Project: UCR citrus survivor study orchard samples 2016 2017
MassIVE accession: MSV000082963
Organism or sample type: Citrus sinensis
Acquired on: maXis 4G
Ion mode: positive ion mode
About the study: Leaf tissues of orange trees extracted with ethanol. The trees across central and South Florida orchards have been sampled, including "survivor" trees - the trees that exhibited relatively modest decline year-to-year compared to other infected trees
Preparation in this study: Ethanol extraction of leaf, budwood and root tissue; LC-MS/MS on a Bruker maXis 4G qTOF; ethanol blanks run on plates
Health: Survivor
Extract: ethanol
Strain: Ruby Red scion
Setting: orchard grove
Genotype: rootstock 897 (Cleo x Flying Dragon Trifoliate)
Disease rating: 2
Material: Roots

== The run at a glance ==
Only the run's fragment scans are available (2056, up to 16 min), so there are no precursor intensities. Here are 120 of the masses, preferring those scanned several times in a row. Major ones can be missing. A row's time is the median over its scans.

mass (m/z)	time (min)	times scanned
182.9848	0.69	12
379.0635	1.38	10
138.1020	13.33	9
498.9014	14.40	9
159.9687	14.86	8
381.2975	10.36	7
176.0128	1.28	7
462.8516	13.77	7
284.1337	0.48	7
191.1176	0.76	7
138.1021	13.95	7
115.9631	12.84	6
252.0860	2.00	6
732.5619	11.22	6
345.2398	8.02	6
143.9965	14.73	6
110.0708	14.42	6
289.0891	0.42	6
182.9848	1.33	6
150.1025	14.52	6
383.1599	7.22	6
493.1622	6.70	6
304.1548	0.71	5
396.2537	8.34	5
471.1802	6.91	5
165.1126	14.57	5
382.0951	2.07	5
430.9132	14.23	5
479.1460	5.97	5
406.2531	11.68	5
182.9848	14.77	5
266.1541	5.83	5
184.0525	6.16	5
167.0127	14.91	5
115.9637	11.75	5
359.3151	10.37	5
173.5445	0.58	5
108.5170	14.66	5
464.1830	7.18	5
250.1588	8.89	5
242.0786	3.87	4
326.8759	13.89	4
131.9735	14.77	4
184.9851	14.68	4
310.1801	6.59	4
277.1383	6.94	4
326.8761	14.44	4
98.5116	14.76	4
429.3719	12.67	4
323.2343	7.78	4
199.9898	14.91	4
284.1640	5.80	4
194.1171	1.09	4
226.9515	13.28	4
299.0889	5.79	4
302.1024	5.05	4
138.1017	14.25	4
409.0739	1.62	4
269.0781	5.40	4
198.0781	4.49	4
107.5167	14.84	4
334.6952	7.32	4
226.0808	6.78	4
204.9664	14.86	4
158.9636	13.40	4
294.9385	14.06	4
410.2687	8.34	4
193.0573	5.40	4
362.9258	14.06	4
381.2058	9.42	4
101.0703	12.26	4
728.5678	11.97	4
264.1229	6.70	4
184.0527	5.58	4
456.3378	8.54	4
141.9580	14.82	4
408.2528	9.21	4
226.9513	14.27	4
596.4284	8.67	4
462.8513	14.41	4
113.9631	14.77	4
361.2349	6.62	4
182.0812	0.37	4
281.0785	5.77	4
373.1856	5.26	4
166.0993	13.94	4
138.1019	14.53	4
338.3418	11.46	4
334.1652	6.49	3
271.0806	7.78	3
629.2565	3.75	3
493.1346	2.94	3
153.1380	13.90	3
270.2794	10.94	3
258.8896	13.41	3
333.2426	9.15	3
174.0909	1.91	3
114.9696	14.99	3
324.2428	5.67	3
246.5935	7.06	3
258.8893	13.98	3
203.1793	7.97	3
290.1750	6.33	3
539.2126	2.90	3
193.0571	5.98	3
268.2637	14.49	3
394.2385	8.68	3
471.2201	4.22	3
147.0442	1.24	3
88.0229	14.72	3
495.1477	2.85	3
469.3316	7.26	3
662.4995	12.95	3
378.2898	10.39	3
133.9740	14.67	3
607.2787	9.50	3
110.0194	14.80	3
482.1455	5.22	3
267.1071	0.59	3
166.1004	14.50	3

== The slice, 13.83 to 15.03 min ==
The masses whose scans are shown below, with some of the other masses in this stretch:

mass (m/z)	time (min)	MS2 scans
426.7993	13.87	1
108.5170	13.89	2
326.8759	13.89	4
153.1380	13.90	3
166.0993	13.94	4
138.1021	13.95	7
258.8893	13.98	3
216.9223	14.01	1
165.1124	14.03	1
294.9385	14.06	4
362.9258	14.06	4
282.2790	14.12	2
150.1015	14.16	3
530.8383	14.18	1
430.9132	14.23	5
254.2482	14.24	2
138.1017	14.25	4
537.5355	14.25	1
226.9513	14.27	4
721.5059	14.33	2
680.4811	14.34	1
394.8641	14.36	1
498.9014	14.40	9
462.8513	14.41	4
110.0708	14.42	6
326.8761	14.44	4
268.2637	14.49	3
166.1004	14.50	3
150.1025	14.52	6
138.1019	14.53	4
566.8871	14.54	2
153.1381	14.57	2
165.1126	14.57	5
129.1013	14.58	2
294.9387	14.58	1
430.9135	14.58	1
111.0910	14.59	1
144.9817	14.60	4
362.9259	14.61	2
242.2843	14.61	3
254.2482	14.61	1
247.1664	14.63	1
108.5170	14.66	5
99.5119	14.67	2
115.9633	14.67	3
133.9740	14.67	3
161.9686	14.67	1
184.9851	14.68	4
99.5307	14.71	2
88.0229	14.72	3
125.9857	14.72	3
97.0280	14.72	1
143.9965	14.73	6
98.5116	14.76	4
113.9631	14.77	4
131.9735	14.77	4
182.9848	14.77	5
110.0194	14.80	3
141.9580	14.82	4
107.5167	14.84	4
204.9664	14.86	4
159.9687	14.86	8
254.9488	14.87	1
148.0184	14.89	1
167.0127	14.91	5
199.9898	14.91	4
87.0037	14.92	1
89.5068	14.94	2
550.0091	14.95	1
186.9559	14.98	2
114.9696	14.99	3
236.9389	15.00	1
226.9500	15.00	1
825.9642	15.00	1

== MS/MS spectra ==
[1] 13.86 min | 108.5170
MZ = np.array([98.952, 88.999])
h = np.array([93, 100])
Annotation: Reads as inorganic or metal-containing ion. This scan alone may not settle the call.

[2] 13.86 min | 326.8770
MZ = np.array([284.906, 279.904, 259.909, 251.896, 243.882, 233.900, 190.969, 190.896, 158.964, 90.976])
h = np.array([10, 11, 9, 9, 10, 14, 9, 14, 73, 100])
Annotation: Likely salt cluster ion: C2H6O6Cl2Na4K+. This scan alone may not settle the call.

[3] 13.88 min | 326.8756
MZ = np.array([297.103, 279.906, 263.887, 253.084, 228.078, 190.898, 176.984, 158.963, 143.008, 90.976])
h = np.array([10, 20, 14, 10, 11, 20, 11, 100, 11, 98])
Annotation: Likely salt cluster ion: C2H6O6Cl2Na4K+. This scan alone may not settle the call.

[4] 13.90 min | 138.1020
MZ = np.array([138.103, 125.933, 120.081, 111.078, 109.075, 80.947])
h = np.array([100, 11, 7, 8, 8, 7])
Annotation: Ion formula probably C7H12N3+.

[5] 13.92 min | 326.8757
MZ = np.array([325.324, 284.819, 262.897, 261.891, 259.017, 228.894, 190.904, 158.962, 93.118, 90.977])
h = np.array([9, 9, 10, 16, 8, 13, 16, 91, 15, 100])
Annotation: Likely salt cluster ion: C2H6O6Cl2Na4K+. This scan alone may not settle the call.

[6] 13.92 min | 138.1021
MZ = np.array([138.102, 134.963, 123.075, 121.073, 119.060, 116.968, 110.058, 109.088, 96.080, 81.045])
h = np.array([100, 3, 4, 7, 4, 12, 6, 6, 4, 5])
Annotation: Ion formula probably C7H12N3+.

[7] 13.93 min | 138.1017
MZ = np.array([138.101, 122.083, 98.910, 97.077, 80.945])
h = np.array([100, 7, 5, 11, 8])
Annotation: Ion formula probably C7H12N3+. This scan alone may not settle the call.
Assigned peaks: 97.077: C5H9N2+ | 138.101: C7H12N3+ (precursor)

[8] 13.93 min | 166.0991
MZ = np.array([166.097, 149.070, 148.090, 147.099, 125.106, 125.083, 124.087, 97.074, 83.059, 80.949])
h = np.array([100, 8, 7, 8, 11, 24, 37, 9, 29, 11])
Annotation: Ion formula probably C8H12N3O+. This scan alone may not settle the call.
Assigned peaks: 83.059: C4H7N2+ | 124.087: C6H10N3+ | 149.070: C8H9N2O+ | 166.097: C8H12N3O+ (precursor)

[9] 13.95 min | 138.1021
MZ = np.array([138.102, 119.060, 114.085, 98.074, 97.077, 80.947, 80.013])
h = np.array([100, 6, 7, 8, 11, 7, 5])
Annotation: Ion formula probably C7H12N3+. This scan alone may not settle the call.

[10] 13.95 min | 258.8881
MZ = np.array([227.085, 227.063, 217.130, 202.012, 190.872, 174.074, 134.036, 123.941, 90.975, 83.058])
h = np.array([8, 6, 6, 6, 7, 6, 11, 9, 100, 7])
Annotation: Likely salt cluster ion: CH5O4Cl2Na3K+. This scan alone may not settle the call.

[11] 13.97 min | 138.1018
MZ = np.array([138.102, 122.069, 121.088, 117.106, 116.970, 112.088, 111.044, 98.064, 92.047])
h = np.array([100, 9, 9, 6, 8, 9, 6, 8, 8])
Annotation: Ion formula probably C7H12N3+. This scan alone may not settle the call.

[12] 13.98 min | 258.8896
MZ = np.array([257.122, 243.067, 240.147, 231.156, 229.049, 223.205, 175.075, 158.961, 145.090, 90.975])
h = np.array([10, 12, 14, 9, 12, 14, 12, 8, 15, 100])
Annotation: Likely salt cluster ion: CH5O4Cl2Na3K+. This scan alone may not settle the call.

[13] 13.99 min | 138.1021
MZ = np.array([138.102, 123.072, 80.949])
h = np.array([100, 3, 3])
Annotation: Ion formula probably C7H12N3+. This scan alone may not settle the call.

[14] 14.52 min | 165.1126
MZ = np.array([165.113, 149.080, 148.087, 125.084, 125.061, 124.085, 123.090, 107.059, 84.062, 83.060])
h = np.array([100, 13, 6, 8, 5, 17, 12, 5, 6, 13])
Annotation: Composition C8H13N4+; not identified further. This scan alone may not settle the call.

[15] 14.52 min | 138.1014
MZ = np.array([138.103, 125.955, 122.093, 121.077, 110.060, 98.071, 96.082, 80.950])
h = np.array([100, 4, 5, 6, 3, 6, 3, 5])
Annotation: Ion formula probably C7H12N3+. This scan alone may not settle the call.

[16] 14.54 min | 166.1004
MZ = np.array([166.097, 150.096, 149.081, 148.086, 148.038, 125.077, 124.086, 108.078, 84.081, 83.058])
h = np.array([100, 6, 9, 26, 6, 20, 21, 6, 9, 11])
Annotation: Unknown.

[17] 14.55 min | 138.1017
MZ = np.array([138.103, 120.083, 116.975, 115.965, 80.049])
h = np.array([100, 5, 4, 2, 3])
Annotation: Composition C7H12N3+; not identified further. This scan alone may not settle the call.

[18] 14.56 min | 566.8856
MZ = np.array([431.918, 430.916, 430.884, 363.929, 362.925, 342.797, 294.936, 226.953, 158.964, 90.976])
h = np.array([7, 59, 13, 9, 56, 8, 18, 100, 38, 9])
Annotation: Reads as salt cluster ion.

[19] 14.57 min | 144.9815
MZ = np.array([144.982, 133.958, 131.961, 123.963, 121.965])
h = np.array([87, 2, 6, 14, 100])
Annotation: Reads as inorganic or metal-containing ion.

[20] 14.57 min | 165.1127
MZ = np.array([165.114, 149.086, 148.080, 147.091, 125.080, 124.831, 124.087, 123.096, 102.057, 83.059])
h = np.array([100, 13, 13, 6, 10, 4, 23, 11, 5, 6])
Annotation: Composition C8H13N4+; not identified further. This scan alone may not settle the call.

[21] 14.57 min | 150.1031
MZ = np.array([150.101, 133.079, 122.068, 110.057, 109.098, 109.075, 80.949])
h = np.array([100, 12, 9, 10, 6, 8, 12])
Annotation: Ion formula probably C8H12N3+. This scan alone may not settle the call.

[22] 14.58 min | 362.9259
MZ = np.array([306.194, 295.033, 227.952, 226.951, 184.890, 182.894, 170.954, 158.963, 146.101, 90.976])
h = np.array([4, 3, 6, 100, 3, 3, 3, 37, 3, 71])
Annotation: Reads as salt cluster ion.

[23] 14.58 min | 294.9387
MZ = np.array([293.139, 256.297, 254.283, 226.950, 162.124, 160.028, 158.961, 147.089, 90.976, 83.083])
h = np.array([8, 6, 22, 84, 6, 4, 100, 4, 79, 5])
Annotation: Reads as salt cluster ion.

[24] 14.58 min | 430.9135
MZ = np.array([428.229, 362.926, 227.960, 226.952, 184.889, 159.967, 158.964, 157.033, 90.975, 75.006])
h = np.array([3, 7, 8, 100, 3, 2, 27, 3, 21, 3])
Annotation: Reads as salt cluster ion.

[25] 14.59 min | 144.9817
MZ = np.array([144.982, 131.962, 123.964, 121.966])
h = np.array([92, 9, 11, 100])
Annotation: Reads as inorganic or metal-containing ion.

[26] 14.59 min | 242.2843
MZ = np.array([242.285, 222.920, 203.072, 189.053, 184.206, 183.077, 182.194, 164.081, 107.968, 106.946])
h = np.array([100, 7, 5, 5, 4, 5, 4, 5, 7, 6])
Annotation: Ion formula probably C16H36N+.

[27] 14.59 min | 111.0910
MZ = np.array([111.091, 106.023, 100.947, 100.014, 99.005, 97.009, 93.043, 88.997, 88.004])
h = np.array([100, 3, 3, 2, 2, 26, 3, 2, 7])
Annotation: Ion formula probably C6H11N2+. This scan alone may not settle the call.

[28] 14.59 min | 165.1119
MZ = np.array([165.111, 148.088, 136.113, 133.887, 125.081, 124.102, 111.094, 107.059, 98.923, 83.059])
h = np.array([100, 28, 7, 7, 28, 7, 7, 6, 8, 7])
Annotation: No annotation.

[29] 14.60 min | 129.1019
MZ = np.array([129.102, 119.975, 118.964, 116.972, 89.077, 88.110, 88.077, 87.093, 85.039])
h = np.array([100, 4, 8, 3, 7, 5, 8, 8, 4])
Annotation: Composition C6H13N2O+; not identified further.

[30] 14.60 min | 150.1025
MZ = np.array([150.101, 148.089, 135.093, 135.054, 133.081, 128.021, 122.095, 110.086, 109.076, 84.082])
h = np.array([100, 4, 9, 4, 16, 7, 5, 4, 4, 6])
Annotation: Composition C8H12N3+; not identified further. This scan alone may not settle the call.

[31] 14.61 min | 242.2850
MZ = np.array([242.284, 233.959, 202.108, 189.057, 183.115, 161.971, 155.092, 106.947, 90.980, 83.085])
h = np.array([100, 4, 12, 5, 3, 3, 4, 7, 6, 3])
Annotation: Ion formula probably C16H36N+. This scan alone may not settle the call.

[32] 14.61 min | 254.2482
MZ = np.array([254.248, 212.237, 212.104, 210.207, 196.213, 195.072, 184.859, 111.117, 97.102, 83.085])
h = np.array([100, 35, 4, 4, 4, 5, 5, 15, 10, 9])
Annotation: Ion C16H32NO+, likely [M+H]+ of C16H31NO; structure open.
Assigned peaks: 83.085: C6H11+ | 97.102: C7H13+ | 111.117: C8H15+ | 212.237: C14H30N+ | 254.248: C16H32NO+ (precursor)

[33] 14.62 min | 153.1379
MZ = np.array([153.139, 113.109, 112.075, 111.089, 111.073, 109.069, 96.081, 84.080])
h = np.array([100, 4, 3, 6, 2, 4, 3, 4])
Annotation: Composition C9H17N2+; not identified further. This scan alone may not settle the call.

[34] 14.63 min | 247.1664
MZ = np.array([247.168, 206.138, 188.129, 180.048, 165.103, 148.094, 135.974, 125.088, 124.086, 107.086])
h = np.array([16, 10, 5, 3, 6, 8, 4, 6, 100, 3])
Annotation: Ion formula probably C12H19N6+. This scan alone may not settle the call.
Assigned peaks: 124.086: C6H10N3+ | 206.138: C10H16N5+ | 247.168: C12H19N6+ (precursor)

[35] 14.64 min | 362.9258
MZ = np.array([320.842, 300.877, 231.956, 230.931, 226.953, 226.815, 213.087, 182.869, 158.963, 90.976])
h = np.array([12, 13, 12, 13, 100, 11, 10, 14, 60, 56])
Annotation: Reads as salt cluster ion.

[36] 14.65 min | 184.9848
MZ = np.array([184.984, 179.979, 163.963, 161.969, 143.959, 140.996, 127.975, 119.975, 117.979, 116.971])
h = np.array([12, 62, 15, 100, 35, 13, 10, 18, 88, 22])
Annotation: Reads as inorganic or metal-containing ion.

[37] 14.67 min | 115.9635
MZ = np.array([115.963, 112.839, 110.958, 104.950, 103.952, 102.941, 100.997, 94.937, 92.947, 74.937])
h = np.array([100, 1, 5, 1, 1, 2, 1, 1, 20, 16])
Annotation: Reads as inorganic or metal-containing ion.

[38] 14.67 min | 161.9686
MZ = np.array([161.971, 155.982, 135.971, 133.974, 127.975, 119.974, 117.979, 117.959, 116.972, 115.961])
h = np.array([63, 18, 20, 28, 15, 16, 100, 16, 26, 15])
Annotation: Reads as inorganic or metal-containing ion. This scan alone may not settle the call.

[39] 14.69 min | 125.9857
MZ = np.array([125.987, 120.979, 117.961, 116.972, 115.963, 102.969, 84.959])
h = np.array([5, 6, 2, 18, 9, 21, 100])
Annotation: Reads as inorganic or metal-containing ion.

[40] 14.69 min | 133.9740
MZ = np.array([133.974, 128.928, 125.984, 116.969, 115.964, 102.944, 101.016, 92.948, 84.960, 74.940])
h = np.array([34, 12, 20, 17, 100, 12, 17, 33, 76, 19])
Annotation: Ion formula probably C3H4NOS2+. This scan alone may not settle the call. Much of the strong signal is not assigned to this ion.

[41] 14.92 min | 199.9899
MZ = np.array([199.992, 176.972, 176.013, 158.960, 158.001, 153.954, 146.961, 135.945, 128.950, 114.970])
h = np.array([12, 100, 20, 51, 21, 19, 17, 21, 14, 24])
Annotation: Reads as inorganic or metal-containing ion.

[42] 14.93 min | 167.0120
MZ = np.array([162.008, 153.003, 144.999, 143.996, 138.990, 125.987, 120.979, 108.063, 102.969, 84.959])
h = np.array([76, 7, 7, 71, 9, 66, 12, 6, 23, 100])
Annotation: Reads as inorganic or metal-containing ion.

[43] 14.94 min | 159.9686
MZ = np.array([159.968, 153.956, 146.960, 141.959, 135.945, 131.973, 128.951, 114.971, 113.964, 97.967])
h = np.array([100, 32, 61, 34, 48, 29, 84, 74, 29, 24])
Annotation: Reads as inorganic or metal-containing ion.

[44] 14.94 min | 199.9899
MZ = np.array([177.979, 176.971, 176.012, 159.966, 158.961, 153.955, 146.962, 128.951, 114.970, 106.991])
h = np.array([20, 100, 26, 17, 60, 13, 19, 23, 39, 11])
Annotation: Reads as inorganic or metal-containing ion.

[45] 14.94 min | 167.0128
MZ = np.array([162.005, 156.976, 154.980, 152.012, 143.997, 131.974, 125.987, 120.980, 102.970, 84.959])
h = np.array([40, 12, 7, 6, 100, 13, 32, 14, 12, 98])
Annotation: Reads as inorganic or metal-containing ion.

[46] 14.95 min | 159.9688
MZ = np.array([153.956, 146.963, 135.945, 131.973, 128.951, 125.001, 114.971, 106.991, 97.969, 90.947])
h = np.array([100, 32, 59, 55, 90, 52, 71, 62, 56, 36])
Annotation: Reads as inorganic or metal-containing ion. This scan alone may not settle the call.

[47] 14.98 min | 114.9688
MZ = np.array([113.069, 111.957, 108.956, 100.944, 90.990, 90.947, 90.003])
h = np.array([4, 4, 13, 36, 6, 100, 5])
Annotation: Reads as inorganic or metal-containing ion.

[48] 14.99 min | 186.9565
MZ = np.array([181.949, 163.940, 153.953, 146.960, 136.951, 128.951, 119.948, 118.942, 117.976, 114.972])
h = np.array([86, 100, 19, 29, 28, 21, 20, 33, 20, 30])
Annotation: Reads as inorganic or metal-containing ion.

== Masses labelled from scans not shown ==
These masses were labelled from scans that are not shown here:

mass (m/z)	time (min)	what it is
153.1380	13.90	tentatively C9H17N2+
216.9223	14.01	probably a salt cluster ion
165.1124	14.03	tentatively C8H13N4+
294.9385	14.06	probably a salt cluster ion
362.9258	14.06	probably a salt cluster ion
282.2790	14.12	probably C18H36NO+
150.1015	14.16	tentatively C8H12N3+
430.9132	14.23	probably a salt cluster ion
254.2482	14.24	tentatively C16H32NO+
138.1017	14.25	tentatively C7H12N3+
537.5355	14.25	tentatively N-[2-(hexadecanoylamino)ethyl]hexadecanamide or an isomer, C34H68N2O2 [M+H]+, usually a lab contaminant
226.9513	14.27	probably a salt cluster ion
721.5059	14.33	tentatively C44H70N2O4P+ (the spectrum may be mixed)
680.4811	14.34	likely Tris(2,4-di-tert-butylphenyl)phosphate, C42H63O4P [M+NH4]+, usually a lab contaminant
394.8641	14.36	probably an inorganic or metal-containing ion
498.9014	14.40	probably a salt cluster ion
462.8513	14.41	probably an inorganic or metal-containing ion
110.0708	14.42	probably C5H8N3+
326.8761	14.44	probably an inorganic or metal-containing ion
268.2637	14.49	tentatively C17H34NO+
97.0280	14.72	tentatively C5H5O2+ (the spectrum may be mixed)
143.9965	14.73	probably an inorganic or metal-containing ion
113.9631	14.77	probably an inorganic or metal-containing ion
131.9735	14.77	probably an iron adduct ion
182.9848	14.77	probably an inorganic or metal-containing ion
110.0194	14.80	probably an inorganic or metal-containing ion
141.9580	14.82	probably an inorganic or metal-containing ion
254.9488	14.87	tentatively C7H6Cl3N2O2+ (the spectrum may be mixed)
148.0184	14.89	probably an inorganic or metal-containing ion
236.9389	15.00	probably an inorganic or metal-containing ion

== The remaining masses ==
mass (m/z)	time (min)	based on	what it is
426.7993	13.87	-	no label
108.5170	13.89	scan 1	probably an inorganic or metal-containing ion
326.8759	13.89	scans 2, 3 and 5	probably a salt cluster ion
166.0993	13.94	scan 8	tentatively C8H12N3O+
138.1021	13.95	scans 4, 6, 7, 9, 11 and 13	tentatively C7H12N3+
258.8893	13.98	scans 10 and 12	probably a salt cluster ion
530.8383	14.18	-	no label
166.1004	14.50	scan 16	no label
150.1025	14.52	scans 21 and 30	tentatively C8H12N3+
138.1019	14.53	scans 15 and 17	tentatively C7H12N3+
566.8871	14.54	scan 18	probably a salt cluster ion
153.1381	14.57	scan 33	probably C9H17N2+
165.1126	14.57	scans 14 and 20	probably C8H13N4+
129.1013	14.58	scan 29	probably C6H13N2O+
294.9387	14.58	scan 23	probably a salt cluster ion
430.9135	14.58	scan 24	probably a salt cluster ion
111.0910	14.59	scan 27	tentatively C6H11N2+
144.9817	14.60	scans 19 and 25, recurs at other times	probably an inorganic or metal-containing ion (perhaps background, or a peak's tail)
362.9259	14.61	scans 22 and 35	probably a salt cluster ion
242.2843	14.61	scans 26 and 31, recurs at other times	tentatively C16H36N+ (perhaps background, or a peak's tail)
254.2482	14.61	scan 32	probably C16H31NO [M+H]+
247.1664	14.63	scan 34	tentatively C12H19N6+
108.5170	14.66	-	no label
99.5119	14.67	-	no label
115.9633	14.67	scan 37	probably an inorganic or metal-containing ion
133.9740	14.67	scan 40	tentatively C3H4NOS2+ (the spectrum may be mixed)
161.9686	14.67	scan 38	probably an inorganic or metal-containing ion
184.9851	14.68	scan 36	probably an inorganic or metal-containing ion
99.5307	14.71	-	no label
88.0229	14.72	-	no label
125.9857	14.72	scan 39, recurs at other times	probably an inorganic or metal-containing ion (perhaps background, or a peak's tail)
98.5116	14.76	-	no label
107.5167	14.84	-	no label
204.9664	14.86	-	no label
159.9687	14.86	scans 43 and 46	probably an inorganic or metal-containing ion
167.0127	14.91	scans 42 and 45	probably an inorganic or metal-containing ion
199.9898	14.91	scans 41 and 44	probably an inorganic or metal-containing ion
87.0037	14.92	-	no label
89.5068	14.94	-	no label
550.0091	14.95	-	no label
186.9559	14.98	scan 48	probably an inorganic or metal-containing ion
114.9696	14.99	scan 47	probably an inorganic or metal-containing ion
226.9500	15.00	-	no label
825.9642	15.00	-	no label